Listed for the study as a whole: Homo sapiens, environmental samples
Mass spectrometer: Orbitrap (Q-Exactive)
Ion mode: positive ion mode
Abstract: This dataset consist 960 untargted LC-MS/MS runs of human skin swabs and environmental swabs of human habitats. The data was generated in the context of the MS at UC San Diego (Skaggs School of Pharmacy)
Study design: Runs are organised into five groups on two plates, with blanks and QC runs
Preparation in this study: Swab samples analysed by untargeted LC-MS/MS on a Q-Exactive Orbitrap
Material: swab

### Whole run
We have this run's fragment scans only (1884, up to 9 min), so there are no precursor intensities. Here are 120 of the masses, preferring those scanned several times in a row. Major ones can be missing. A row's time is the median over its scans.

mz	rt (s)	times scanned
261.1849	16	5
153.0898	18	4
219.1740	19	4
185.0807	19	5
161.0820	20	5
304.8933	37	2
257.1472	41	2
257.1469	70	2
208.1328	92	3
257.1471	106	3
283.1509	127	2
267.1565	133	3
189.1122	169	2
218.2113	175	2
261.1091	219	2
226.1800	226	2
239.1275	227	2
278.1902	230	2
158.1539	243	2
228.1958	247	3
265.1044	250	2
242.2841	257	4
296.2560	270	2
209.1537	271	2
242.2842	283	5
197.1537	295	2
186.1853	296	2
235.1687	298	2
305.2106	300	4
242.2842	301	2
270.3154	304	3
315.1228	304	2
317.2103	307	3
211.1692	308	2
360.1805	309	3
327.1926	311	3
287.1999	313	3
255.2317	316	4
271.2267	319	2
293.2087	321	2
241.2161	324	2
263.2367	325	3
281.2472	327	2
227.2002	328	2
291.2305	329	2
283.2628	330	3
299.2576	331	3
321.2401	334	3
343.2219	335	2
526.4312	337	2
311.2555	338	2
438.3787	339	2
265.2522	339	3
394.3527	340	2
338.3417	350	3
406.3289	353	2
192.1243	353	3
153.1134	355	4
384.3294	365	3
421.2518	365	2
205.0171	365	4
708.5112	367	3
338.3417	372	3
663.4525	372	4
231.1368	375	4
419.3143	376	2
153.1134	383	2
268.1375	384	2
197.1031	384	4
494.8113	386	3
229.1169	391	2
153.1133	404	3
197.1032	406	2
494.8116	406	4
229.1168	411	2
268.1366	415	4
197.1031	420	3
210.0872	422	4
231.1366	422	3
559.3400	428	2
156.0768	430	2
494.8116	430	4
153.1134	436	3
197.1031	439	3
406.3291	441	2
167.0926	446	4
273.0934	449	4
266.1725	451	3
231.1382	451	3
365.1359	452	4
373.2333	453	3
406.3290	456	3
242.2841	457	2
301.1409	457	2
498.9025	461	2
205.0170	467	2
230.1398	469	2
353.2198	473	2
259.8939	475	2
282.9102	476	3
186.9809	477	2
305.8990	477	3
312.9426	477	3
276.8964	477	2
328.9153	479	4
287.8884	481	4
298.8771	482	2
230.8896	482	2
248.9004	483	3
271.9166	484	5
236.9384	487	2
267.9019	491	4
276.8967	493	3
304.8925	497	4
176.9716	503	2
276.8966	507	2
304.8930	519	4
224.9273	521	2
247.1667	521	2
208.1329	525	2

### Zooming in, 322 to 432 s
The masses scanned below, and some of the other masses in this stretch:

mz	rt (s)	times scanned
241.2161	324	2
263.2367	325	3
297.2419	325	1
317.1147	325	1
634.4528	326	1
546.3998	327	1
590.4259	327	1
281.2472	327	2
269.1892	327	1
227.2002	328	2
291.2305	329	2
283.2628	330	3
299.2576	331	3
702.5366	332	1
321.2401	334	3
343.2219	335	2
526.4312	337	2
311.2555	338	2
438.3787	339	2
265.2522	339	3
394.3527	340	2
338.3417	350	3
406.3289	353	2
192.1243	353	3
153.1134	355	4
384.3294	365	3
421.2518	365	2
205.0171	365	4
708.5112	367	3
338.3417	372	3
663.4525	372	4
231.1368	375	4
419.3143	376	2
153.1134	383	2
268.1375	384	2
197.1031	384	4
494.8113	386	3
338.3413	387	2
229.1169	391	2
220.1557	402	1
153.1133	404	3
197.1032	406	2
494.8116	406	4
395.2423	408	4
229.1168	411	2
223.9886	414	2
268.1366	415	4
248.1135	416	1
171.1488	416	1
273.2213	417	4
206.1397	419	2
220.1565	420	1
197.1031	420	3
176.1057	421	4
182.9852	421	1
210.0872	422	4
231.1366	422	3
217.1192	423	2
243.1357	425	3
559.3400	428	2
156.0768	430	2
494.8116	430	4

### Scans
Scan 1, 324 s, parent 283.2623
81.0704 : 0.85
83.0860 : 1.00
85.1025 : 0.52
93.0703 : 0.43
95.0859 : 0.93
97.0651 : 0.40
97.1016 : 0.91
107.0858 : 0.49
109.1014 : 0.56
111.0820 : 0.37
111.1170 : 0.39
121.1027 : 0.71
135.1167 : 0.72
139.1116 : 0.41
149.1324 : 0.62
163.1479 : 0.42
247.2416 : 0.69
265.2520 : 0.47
C18H35O2+; most likely C18H34O2 as [M+H]+. No structure assigned.
Assigned peaks: 81.0704 = C6H9+; 83.0860 = C6H11+; 85.1025 = C6H13+ (C12H22O2 lost); 93.0703 = C7H9+; 95.0859 = C7H11+ (C11H24O2 lost); 97.0651 = C6H9O+ (C12H26O lost); 97.1016 = C7H13+ (C11H22O2 lost); 107.0858 = C8H11+; 109.1014 = C8H13+ (C10H22O2 lost); 111.1170 = C8H15+ (C10H20O2 lost); 135.1167 = C10H15+; 139.1116 = C9H15O+ (C9H20O lost); 149.1324 = C11H17+

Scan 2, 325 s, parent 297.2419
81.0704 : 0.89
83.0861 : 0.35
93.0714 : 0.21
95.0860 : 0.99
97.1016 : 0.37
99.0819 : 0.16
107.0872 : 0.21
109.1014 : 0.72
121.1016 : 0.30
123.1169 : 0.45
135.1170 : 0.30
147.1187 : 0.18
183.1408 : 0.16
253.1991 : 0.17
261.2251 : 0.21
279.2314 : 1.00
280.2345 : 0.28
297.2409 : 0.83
Low-mass fragments fit 135.1170 C10H15+, 123.1169 C9H15+, 121.1016 C9H13+, 109.1014 C8H13+, 97.1016 C7H13+, 95.0860 C7H11+, 83.0861 C6H11+, 81.0704 C6H9+.

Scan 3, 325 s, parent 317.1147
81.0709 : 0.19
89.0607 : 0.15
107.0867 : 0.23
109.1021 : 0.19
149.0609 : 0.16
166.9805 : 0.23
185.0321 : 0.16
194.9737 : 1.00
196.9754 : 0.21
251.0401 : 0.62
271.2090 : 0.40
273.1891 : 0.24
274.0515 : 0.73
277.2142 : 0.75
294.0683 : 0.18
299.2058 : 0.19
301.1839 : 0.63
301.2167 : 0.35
Low-mass fragments fit 109.1021 C8H13+, 107.0867 C8H11+, 89.0607 C4H9O2+, 81.0709 C6H9+.

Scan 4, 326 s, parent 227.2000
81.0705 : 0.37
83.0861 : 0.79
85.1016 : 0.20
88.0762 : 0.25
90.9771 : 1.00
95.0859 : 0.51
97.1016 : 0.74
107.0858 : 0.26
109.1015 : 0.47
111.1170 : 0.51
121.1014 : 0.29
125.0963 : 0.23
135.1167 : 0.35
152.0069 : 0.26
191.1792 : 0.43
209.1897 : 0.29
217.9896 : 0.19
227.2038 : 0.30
C14H27O2+; most likely C14H26O2 as [M+H]+. No structure assigned.
Chance of each structure: delta-Tetradecalactone, CCCCCCCCCC1CCCC(=O)O1 as [M+H]+ 25%; gamma-Tetradecalactone, CCCCCCCCCCC1CCC(=O)O1 as [M+H]+ 7%; hydroxytetradecanoate, CCCCCCCCCCCC(O)CC(=O)O as [M+H-H2O]+ 6%; not listed 62%
Assigned peaks: 81.0705 = C6H9+ (C8H18O2 lost); 83.0861 = C6H11+ (C8H16O2 lost); 85.1016 = C6H13+ (C8H14O2 lost); 95.0859 = C7H11+ (C7H16O2 lost); 97.1016 = C7H13+ (C7H14O2 lost); 107.0858 = C8H11+; 109.1015 = C8H13+ (C6H14O2 lost); 111.1170 = C8H15+ (C6H12O2 lost); 121.1014 = C9H13+; 125.0963 = C8H13O+ (C6H14O lost); 227.2038 = C14H27O2+ (precursor)

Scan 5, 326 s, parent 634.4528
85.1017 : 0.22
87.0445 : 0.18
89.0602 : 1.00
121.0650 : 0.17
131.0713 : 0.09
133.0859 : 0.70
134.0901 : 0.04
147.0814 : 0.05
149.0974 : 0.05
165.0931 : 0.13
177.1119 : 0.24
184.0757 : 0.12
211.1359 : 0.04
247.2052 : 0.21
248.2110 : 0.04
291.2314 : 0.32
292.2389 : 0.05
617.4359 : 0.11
Tentatively Nonoxynol-9, CCCCCCCCCc1ccc(OCCOCCOCCOCCOCCOCCOCCOCCOCCO)cc1 (C33H60O10, [M+NH4]+).
Chance of each structure for C33H60O10 [M+NH4]+: Nonoxynol-9, CCCCCCCCCc1ccc(OCCOCCOCCOCCOCCOCCOCCOCCOCCO)cc1 61%; CCC(C)CCC(CC)c1ccc(OCCOCCOCCOCCOCCOCCOCCOCCOCCO)cc1 6%; CCC(C)CC(C)(CC)c1ccc(OCCOCCOCCOCCOCCOCCOCCOCCOCCO)cc1 5%; CCCCCCCCCc1ccccc1OCCOCCOCCOCCOCCOCCOCCOCCOCCO 3%; not listed 25%
Assigned peaks: 85.1017 = C6H13+; 87.0445 = C4H7O2+; 89.0602 = C4H9O2+; 121.0650 = C8H9O+; 131.0713 = C6H11O3+; 133.0859 = C6H13O3+; 147.0814 = C10H11O+; 149.0974 = C10H13O+; 184.0757 = C12H10NO+

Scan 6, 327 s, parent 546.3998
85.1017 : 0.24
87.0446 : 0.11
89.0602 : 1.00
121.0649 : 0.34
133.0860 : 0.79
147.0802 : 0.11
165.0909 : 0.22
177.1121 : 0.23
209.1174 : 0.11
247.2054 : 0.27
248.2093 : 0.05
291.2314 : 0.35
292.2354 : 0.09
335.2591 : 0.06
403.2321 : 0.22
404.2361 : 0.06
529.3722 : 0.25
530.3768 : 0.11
C29H56NO8+; most likely C29H52O8 as [M+NH4]+. No structure assigned. Another ion of the same compound would help confirm this.
Assigned peaks: 85.1017 = C6H13+; 87.0446 = C4H7O2+; 121.0649 = C8H9O+; 147.0802 = C10H11O+; 165.0909 = C10H13O2+; 209.1174 = C12H17O3+

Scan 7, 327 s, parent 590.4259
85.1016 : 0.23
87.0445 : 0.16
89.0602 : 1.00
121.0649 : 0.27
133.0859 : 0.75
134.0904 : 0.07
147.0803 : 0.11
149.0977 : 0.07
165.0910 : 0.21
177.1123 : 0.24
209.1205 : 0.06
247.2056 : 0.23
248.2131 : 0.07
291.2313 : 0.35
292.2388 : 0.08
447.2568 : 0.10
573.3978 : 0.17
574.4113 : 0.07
Tentatively CCCCCCCCCc1ccc(OCCOCCOCCOCCOCCOCCOCCOCCO)cc1 or a related isomer (C31H56O9, [M+NH4]+).
Chance of each structure for C31H56O9 [M+NH4]+: CCCCCCCCCc1ccc(OCCOCCOCCOCCOCCOCCOCCOCCO)cc1 30%; CCCCCCC(C)(C)c1ccc(OCCOCCOCCOCCOCCOCCOCCOCCO)cc1 20%; not listed 50%
Assigned peaks: 85.1016 = C6H13+; 87.0445 = C4H7O2+; 121.0649 = C8H9O+; 147.0803 = C10H11O+; 149.0977 = C10H13O+; 165.0910 = C10H13O2+

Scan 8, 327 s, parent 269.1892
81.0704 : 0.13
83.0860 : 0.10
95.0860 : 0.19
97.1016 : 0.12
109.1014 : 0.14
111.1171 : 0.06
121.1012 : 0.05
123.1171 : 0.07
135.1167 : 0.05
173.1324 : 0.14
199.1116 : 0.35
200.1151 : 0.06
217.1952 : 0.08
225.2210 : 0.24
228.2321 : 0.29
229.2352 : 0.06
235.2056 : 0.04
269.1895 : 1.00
Low-mass fragments fit 173.1324 C13H17+, 135.1167 C10H15+, 123.1171 C9H15+, 121.1012 C9H13+, 111.1171 C8H15+, 109.1014 C8H13+, 97.1016 C7H13+, 95.0860 C7H11+, 83.0860 C6H11+, 81.0704 C6H9+.

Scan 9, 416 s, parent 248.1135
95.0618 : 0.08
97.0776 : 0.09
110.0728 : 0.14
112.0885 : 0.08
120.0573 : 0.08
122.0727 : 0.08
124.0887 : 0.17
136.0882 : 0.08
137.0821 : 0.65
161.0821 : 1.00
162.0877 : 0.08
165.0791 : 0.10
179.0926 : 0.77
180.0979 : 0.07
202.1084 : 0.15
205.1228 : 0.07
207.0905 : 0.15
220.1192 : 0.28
Formula candidates: C10H18NO6+, score 0.72. The first would be C10H17NO6 as [M+H]+. If C10H18NO6+: assigned product ions: 220.1192 C9H18NO5+, 202.1084 C9H16NO4+, 179.0926 C7H15O5+, 161.0821 C7H13O4+, 137.0821 C5H13O4+. Precursor loses CO to 220.1192, CH2O2 to 202.1084.

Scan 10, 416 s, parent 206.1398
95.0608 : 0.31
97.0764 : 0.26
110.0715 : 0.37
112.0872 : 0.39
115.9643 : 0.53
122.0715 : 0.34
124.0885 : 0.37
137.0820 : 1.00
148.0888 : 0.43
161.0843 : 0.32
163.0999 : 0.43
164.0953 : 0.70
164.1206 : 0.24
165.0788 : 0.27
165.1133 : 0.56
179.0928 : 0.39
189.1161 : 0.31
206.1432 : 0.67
Low-mass fragments fit 122.0715 C6H8N3+, 112.0872 C5H10N3+, 110.0715 C5H8N3+, 97.0764 C5H9N2+, 95.0608 C5H7N2+.

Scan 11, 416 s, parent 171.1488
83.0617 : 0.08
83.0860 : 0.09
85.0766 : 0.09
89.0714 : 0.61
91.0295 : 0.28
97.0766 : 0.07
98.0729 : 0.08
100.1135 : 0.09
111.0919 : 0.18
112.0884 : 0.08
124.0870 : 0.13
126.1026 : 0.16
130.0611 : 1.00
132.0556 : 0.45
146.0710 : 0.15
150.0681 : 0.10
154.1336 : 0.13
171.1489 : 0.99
Ion formula probably C9H19N2O+. A better scan would help confirm this.

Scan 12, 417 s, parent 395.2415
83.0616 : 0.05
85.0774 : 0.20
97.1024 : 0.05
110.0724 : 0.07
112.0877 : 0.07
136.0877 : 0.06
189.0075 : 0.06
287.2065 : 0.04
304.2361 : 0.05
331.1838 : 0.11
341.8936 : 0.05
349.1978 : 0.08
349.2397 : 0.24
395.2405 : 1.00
Ion formula probably C20H36NaO6+. A better scan would help confirm this.

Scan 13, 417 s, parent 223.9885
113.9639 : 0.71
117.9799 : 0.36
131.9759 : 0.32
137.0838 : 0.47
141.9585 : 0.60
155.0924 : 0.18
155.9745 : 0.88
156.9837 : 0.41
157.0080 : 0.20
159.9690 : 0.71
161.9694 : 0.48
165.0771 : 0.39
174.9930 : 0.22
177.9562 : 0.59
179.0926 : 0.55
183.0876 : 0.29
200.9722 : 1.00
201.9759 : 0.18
Likely inorganic or metal-containing ion.

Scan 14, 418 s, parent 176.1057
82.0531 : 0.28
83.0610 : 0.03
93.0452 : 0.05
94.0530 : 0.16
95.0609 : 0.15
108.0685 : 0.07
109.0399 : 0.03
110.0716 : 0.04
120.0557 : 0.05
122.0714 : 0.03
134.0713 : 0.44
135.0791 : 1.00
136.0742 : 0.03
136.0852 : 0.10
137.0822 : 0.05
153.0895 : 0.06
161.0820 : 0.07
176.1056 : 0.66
Low-mass fragments fit 134.0713 C7H8N3+.

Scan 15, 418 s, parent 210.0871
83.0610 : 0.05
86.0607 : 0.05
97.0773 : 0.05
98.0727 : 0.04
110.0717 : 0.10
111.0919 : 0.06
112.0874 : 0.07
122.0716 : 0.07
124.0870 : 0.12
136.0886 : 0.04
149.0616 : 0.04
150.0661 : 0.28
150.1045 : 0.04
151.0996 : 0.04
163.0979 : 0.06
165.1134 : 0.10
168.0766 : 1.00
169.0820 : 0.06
Ion formula probably C9H12N3O3+. This spectrum alone may not be enough to confirm it.
Assigned peaks: 83.0610 = C4H7N2+ (C5H5NO3 lost); 86.0607 = C4H8NO+ (C5H4N2O2 lost); 97.0773 = C5H9N2+ (C4H3NO3 lost); 110.0717 = C5H8N3+ (C4H4O3 lost); 111.0919 = C6H11N2+ (C3HNO3 lost); 112.0874 = C5H10N3+ (C4H2O3 lost); 122.0716 = C6H8N3+ (C3H4O3 lost); 124.0870 = C6H10N3+ (C3H2O3 lost); 150.0661 = C7H8N3O+ (C2H4O2 lost); 168.0766 = C7H10N3O2+ (C2H2O lost)

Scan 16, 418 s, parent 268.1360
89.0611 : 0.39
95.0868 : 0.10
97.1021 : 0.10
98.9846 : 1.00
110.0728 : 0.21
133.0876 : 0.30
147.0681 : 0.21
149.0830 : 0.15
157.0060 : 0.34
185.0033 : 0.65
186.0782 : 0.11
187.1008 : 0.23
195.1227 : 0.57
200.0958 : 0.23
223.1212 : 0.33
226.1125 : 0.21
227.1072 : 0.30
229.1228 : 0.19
Low-mass fragments fit 149.0830 C7H9N4+, 97.1021 C7H13+.

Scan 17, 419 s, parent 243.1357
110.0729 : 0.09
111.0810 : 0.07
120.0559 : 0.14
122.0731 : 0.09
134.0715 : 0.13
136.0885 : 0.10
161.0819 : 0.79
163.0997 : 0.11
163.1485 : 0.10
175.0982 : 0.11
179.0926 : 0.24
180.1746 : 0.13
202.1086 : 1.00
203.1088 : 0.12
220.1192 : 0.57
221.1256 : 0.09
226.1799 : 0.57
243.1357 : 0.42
The ion is C12H15N6+. Another ion of the same compound would help confirm this.

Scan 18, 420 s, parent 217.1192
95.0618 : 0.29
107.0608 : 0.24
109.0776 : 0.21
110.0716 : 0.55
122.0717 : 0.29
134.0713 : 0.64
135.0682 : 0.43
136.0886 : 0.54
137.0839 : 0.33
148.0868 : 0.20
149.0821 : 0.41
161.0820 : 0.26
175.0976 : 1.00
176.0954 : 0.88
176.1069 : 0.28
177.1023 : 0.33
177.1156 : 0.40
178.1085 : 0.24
Low-mass fragments fit 148.0868 C8H10N3+, 134.0713 C7H8N3+, 122.0717 C6H8N3+, 110.0716 C5H8N3+.

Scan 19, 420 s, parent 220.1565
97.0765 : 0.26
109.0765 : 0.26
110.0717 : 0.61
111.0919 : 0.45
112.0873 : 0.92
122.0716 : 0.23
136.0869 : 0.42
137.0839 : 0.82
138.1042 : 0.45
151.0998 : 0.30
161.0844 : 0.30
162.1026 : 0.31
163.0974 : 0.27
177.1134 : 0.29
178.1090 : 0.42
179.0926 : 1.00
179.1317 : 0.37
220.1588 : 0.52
Precursor loses C3H9N to 161.0844. Low-mass fragments fit 162.1026 C9H12N3+, 136.0869 C7H10N3+, 122.0716 C6H8N3+, 112.0873 C5H10N3+, 111.0919 C6H11N2+, 110.0717 C5H8N3+, 109.0765 C6H9N2+, 97.0765 C5H9N2+.

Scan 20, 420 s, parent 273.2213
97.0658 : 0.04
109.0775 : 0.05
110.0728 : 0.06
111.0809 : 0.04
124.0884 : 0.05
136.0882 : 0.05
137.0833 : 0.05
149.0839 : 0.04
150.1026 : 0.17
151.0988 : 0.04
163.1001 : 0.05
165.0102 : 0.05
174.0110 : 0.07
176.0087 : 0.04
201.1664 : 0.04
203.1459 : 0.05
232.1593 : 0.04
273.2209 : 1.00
Low-mass fragments fit 111.0809 C7H11O+, 97.0658 C6H9O+.

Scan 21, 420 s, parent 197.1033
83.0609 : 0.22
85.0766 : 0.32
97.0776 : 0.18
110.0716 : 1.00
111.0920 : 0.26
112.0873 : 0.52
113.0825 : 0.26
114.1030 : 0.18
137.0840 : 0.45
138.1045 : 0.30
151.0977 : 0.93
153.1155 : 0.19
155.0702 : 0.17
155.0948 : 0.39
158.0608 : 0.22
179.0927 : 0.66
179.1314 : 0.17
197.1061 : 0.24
C8H13N4O2+; most likely C8H12N4O2 as [M+H]+. No structure assigned.
Chance of each structure for C8H12N4O2 [M+H]+: 2-acetamido-3-(1H-imidazol-5-yl)propanamide, CC(=O)NC(Cc1cnc[nH]1)C(N)=O 9%; N-acetyl-2-amino-3-(1H-imidazol-5-yl)propanamide, CC(=O)NC(=O)C(N)Cc1cnc[nH]1 6%; CC(=N)NC(Cc1cnc[nH]1)C(=O)O (in silico) 3%; not listed 82%
Assigned peaks: 83.0609 = C4H7N2+ (C4H6N2O2 lost); 85.0766 = C4H9N2+ (C4H4N2O2 lost); 110.0716 = C5H8N3+ (C3H5NO2 lost); 111.0920 = C6H11N2+ (C2H2N2O2 lost); 112.0873 = C5H10N3+ (C3H3NO2 lost); 113.0825 = C4H9N4+ (C4H4O2 lost); 114.1030 = C5H12N3+ (C3HNO2 lost); 151.0977 = C7H11N4+ (CH2O2 lost); 155.0702 = C6H9N3O2+•; 179.0927 = C8H11N4O+ (H2O lost); 197.1061 = C8H13N4O2+ (precursor)

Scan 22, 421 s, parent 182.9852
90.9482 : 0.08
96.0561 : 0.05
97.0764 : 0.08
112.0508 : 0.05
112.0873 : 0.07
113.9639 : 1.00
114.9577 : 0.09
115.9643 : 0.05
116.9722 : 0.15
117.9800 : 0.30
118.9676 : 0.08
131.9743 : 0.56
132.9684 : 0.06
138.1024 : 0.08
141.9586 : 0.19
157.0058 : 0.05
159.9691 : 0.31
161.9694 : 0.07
Likely inorganic or metal-containing ion.

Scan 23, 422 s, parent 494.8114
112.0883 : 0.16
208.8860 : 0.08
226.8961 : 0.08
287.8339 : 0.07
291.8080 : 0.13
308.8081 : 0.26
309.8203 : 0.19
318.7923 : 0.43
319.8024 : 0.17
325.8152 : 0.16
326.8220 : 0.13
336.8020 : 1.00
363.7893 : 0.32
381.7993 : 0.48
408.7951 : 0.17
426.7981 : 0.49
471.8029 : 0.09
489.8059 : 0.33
Likely inorganic or metal-containing ion.

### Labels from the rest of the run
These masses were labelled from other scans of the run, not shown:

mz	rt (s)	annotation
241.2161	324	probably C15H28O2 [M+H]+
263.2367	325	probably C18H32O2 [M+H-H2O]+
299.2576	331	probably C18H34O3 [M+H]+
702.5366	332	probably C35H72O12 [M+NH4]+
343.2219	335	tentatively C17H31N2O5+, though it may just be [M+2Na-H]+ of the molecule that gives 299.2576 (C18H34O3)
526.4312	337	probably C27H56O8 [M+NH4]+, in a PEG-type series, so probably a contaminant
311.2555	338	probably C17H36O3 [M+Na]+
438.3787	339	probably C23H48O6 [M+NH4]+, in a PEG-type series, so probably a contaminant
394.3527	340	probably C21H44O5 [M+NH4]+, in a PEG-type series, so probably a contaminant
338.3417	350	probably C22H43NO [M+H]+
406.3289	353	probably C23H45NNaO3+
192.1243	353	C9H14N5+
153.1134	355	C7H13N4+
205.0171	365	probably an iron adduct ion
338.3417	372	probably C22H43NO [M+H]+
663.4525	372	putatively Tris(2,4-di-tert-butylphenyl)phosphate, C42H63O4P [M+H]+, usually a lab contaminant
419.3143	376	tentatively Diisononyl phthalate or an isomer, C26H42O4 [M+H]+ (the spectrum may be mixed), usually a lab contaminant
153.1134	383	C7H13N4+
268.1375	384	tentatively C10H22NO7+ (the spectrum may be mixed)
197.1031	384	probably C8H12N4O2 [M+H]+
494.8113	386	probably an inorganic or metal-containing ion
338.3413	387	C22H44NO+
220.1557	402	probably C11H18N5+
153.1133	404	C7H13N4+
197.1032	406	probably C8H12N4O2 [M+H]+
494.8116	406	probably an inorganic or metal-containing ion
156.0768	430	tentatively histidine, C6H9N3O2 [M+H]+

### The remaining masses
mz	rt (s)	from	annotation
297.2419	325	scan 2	unlabelled
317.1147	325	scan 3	unlabelled
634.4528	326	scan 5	tentatively Nonoxynol-9, C33H60O10 [M+NH4]+, usually a lab contaminant
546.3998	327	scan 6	probably C29H52O8 [M+NH4]+, in a PEG-type series, so probably a contaminant
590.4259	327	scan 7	tentatively CCCCCCCCCc1ccc(OCCOCCOCCOCCOCCOCCOCCOCCO)cc1 or an isomer, C31H56O9 [M+NH4]+, usually a lab contaminant
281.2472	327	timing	probably [M+H-H2O]+ of the molecule that gives 299.2576 (C18H34O3)
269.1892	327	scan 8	unlabelled
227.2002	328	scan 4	probably C14H26O2 [M+H]+
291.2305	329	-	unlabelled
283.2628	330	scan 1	probably C18H34O2 [M+H]+
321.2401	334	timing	probably [M+Na]+ of the molecule that gives 299.2576 (C18H34O3)
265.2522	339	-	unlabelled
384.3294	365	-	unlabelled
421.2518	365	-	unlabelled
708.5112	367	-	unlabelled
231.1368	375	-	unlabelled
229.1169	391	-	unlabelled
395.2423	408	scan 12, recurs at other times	tentatively C20H36NaO6+ (perhaps background, or a peak's tail)
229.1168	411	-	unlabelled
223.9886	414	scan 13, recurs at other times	probably an inorganic or metal-containing ion (perhaps background, or a peak's tail)
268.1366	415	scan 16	unlabelled
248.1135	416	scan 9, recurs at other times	unlabelled (perhaps background, or a peak's tail)
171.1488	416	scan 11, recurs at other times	tentatively C9H19N2O+ (perhaps background, or a peak's tail)
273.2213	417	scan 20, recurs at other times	unlabelled (perhaps background, or a peak's tail)
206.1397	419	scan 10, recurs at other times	unlabelled (perhaps background, or a peak's tail)
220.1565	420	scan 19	unlabelled
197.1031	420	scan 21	probably C8H12N4O2 [M+H]+
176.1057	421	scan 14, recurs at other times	unlabelled (perhaps background, or a peak's tail)
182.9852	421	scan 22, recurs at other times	probably an inorganic or metal-containing ion (perhaps background, or a peak's tail)
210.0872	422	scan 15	tentatively C9H12N3O3+
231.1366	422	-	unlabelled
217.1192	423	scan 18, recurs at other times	unlabelled (perhaps background, or a peak's tail)
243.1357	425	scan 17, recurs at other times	probably C12H15N6+ (perhaps background, or a peak's tail)
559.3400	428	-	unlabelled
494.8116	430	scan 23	probably an inorganic or metal-containing ion

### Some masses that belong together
- At 331 s, 3 masses probably come from one molecule, C18H34O3: 299.2576 [M+H]+, 321.2401 [M+Na]+ and 281.2472 [M+H-H2O]+.